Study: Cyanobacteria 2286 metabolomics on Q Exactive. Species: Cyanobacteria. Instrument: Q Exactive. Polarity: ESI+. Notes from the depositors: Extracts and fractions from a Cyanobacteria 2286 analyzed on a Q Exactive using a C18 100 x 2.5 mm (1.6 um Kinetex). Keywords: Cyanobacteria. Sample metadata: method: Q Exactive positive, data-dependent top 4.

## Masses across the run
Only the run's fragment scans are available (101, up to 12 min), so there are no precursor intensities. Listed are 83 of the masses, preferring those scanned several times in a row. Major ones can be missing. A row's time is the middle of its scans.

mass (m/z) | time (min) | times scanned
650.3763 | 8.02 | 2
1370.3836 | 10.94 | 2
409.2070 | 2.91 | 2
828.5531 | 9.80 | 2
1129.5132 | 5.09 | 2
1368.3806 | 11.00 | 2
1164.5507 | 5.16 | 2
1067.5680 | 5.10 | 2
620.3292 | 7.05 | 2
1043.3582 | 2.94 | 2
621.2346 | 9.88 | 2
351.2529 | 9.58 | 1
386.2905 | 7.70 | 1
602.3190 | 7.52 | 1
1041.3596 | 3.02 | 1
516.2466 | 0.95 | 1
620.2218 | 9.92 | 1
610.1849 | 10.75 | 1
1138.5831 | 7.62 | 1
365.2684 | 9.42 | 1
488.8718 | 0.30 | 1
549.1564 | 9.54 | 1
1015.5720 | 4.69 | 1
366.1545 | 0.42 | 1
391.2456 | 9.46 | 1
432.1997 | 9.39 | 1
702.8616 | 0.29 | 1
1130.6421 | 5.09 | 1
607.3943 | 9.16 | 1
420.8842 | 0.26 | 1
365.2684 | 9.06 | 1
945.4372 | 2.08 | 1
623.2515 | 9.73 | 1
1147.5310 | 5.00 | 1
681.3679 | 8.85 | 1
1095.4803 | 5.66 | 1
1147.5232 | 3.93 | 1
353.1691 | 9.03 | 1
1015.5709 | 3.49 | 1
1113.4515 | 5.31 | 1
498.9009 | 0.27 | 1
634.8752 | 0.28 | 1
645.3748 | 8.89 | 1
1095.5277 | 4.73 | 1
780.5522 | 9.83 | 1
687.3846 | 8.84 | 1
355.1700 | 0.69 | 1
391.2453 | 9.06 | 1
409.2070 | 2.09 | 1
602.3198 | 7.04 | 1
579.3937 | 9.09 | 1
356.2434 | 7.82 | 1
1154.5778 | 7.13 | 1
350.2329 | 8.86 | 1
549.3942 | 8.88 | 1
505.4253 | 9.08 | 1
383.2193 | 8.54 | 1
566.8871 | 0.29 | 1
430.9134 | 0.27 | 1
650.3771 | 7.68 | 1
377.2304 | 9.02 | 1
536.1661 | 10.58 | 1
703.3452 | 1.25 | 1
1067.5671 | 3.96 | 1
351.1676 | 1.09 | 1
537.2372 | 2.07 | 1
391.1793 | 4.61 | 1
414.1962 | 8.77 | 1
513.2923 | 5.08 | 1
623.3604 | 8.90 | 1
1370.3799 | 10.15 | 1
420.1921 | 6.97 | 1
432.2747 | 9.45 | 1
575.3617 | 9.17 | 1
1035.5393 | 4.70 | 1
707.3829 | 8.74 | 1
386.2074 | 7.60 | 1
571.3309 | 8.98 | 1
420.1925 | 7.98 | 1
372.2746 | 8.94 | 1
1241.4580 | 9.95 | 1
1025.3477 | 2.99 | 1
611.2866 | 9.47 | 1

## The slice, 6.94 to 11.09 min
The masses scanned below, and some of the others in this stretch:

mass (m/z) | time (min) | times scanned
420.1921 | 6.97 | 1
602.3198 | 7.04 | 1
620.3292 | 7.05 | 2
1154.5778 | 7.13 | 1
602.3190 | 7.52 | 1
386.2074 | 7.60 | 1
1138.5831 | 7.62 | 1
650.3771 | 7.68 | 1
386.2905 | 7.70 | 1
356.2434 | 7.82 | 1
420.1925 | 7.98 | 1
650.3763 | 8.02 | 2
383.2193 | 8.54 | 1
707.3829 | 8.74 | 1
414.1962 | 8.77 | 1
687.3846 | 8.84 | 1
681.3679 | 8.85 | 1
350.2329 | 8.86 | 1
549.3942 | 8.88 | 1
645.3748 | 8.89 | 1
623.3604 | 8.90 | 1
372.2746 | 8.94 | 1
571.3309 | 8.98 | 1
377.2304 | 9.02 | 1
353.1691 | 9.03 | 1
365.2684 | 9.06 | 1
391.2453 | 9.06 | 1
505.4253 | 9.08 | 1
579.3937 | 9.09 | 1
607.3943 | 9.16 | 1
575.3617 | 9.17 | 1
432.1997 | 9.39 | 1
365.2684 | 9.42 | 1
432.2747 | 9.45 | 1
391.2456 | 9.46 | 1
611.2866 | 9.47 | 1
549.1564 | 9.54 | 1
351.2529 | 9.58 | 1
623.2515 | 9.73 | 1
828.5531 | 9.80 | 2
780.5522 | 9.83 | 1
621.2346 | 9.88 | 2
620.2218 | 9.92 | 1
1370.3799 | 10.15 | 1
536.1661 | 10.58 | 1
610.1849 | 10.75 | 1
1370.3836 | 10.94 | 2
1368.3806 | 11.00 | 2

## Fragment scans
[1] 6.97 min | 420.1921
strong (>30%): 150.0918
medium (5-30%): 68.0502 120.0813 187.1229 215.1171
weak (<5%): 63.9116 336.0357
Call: Assigned ions: 215.1171 C13H15N2O+, 187.1229 C12H15N2+, 150.0918 C9H12NO+, 120.0813 C8H10N+, 68.0502 C4H6N+. Ion C24H26N3O4+, likely [M+H]+ of C24H25N3O4; structure open. Confidence 0.70.
Possible structures for C24H25N3O4 [M+H]+ (probability): CN1C(=O)C(Cc2ccccc2)NC(=O)C2CC=CN2C(=O)C1Cc1ccc(O)cc1 (in silico) (0.16) | something else (0.84)

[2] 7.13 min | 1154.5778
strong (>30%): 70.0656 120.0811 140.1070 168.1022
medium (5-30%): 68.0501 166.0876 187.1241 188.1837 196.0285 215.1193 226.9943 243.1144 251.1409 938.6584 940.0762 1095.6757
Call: Small ions: 166.0876 C9H12NO2+, 120.0811 C8H10N+, 70.0656 C4H8N+, 68.0501 C4H6N+.

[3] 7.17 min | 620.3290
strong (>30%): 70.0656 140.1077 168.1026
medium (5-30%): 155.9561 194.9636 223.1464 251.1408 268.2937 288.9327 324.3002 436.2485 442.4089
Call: Small ions: 140.1077 C8H14NO+, 70.0656 C4H8N+.

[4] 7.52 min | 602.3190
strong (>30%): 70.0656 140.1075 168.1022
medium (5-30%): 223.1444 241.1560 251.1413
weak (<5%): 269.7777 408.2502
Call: Small ions: 140.1075 C8H14NO+, 70.0656 C4H8N+.

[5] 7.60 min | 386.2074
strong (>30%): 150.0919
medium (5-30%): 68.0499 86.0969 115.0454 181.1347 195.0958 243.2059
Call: Peaks explained: 150.0919 C9H12NO+, 86.0969 C5H12N+. Ion C21H28N3O4+, likely [M+H]+ of C21H27N3O4; structure open. Confidence 0.86. Class: Carboxylic acids and derivatives.

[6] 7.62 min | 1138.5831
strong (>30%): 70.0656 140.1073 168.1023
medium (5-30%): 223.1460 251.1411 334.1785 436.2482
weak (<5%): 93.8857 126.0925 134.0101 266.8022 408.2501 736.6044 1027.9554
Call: Assigned ions: 140.1073 C8H14NO+, 70.0656 C4H8N+. Best ion formula, uncertain: C59H80N9O14+. Confidence 0.53.

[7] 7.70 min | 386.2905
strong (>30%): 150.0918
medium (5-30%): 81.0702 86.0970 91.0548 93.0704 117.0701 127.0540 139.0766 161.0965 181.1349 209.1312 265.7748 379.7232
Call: Small ions: 150.0918 C9H12NO+, 117.0701 C9H9+, 91.0548 C7H7+, 86.0970 C5H12N+, 81.0702 C6H9+.

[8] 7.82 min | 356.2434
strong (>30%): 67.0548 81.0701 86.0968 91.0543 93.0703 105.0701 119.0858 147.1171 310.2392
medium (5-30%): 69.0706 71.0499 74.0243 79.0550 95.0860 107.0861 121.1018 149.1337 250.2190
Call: Ion C19H34NO5+, likely [M+H]+ of C19H33NO5; structure open. Confidence 0.86.

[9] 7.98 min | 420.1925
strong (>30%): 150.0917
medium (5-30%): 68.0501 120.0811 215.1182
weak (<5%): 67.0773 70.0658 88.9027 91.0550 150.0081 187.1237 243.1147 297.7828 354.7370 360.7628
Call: Assigned ions: 215.1182 C13H15N2O+, 150.0917 C9H12NO+. Ion C24H26N3O4+, likely [M+H]+ of C24H25N3O4; structure open. Confidence 0.70.
Possible structures for C24H25N3O4 [M+H]+ (probability): CN1C(=O)C(Cc2ccccc2)NC(=O)C2CC=CN2C(=O)C1Cc1ccc(O)cc1 (in silico) (0.16) | something else (0.84)

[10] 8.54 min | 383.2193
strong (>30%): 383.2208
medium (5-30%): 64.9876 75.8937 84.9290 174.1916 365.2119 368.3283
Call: Best ion formula, uncertain: C22H32NaO4+.

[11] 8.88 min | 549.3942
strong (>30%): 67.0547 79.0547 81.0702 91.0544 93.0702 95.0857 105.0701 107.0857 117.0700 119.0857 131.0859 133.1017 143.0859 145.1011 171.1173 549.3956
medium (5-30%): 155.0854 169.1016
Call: Small ions: 119.0857 C9H11+, 95.0857 C7H11+, 93.0702 C7H9+, 81.0702 C6H9+, 67.0547 C5H7+. Tentative formulas, best first: C36H53O4+, score 0.58; C28H57N2O6S+, score 0.31; C29H58O7P+, score 0.09.

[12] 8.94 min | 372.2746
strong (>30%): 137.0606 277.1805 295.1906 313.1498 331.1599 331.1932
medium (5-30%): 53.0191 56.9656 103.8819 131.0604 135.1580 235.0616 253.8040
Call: Assigned ions: 295.1906 C17H27O4+, 277.1805 C17H25O3+, 137.0606 C8H9O2+. Ion formula C20H38NO5+; adduct and structure open. Confidence 0.94.

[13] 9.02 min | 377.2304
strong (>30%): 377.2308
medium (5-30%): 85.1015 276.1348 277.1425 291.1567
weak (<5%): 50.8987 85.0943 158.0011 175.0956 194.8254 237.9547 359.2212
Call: Precursor loses H2O to 359.2212. Peaks explained: 291.1567 C15H24NaO4+, 277.1425 C14H22NaO4+, 85.1015 C6H13+. Best ion formula, uncertain: C20H34NaO5+. Confidence 0.80.

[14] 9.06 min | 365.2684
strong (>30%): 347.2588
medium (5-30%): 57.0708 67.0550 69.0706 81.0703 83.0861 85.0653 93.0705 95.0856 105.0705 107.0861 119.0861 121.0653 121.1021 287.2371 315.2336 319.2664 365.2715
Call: Fragments: 347.2588 C22H35O3+, 315.2336 C21H31O2+, 93.0705 C7H9+, 57.0708 C4H9+. Ion formula C22H37O4+; adduct and structure open. Confidence 0.98.

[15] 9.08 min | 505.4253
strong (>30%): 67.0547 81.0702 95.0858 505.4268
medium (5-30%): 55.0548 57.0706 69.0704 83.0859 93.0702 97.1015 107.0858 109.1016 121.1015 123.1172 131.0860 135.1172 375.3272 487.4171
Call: Peaks explained: 123.1172 C9H15+, 109.1016 C8H13+, 95.0858 C7H11+, 81.0702 C6H9+, 69.0704 C5H9+, 67.0547 C5H7+. Ion formula C32H57O4+; adduct and structure open. Confidence 0.98.

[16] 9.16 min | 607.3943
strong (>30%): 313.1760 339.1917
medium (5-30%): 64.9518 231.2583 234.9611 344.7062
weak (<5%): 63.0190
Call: Tentative formulas, best first: C31H56N2NaO8+, score 0.13.

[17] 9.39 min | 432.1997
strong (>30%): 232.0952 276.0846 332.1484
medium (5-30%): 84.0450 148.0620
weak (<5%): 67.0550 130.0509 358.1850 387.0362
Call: Assigned product ions: 276.0846 C12H15NNaO5+, 232.0952 C11H15NNaO3+. Best ion formula, uncertain: C21H31NNaO7+. Confidence 0.84.

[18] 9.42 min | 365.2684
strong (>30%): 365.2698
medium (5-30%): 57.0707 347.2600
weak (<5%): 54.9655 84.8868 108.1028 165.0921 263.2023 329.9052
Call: Assigned ions: 347.2600 C22H35O3+, 57.0707 C4H9+. Ion formula C22H37O4+; adduct and structure open. Confidence 0.99.
Possible structures for C22H36O4 [M+H]+ (probability): CC(C)CCC(=O)C1(C)C(O)=C(C(=O)CC(C)C)C(=O)C1CCC(C)C (0.09) | CC(C)CCC1=C(O)C(C)(CCC(C)C)C(=O)C(C(=O)CC(C)C)=C1O (0.05) | something else (0.86)

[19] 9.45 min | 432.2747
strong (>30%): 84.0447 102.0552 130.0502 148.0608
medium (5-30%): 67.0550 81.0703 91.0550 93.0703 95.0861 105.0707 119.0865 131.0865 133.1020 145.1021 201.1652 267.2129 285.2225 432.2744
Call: Fragment formulas: 148.0608 C5H10NO4+, 130.0502 C5H8NO3+, 102.0552 C4H8NO2+, 84.0447 C4H6NO+. Probably FA 20:5 amide of glutamic acid, C25H37NO5, as [M+H]+. Confidence 0.71.

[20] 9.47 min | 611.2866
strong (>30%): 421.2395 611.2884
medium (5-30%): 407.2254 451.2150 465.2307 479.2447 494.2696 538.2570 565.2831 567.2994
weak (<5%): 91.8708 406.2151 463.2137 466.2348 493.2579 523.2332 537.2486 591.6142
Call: Peaks explained: 567.2994 C34H39N4O4+, 565.2831 C34H37N4O4+, 538.2570 C34H36NO5+, 494.2696 C33H36NO3+. Ion C35H39N4O6+, likely [M+H]+ of C35H38N4O6; structure open. Confidence 0.95.
Possible structures for C35H38N4O6 [M+H]+ (probability): CCC1=C(C)C2=NC1=CC1=NC(=C(CC(=O)OC)C3=NC(=CC4=NC(=C2)C(CC)=C4C)C(C)C3CCC(=O)O)C(C(=O)O)=C1C (in silico) (0.06) | CCC1c2cc3[nH]c4c(c3C)C(=O)C(C(=O)O)c4c3nc(cc4[nH]c(cc(n2)C1C)c(C(C)=O)c4C)C(C)C3CCC(=O)OC (0.06) | something else (0.88)

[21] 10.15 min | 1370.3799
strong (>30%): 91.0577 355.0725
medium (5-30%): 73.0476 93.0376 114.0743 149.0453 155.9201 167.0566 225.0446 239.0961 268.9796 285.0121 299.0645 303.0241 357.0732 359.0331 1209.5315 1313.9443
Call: Reads as siloxane background ion. Confidence 0.95.

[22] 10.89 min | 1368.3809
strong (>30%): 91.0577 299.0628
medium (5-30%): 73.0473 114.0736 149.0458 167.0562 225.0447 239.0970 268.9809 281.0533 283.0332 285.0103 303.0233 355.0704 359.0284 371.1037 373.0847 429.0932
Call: Reads as siloxane background ion. Confidence 0.95.

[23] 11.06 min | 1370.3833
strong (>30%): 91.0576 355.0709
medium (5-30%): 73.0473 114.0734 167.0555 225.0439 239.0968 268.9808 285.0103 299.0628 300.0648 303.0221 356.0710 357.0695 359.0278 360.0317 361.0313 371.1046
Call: Reads as siloxane background ion. Confidence 0.95.

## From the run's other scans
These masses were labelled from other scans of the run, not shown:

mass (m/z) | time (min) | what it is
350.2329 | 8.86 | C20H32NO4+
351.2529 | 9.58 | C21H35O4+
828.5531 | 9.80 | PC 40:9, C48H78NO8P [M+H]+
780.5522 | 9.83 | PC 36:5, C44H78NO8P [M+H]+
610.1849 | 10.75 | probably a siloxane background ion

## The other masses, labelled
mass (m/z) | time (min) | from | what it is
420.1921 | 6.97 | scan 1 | probably C24H25N3O4 [M+H]+
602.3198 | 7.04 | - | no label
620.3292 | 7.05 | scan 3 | no label
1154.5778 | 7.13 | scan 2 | no label
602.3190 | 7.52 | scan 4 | no label
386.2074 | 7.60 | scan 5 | probably C21H27N3O4 [M+H]+
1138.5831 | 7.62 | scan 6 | tentatively C59H80N9O14+
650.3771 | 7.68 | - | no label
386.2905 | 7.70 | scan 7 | no label
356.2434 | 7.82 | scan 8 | probably C19H33NO5 [M+H]+
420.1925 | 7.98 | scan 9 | probably C24H25N3O4 [M+H]+
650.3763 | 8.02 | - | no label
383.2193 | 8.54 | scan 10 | tentatively C22H32NaO4+
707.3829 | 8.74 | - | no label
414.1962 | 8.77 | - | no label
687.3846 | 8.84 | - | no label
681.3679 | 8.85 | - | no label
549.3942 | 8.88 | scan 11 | no label
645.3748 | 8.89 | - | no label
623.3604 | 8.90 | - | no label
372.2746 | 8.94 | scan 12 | C20H38NO5+
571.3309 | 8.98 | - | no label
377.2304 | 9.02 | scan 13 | tentatively C20H34NaO5+
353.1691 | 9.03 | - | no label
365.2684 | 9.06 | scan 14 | C22H37O4+
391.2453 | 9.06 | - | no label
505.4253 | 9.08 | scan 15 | C32H57O4+
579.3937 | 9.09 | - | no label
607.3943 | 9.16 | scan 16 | no label
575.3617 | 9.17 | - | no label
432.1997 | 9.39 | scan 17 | tentatively C21H31NNaO7+
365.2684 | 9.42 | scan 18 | C22H37O4+
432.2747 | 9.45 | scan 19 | likely FA 20:5 amide of glutamic acid, C25H37NO5 [M+H]+
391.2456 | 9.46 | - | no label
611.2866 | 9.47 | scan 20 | probably C35H38N4O6 [M+H]+
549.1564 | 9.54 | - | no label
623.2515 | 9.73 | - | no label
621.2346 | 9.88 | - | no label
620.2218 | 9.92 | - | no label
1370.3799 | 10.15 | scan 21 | probably a siloxane background ion
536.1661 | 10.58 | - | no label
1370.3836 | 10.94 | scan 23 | probably a siloxane background ion
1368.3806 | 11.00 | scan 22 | probably a siloxane background ion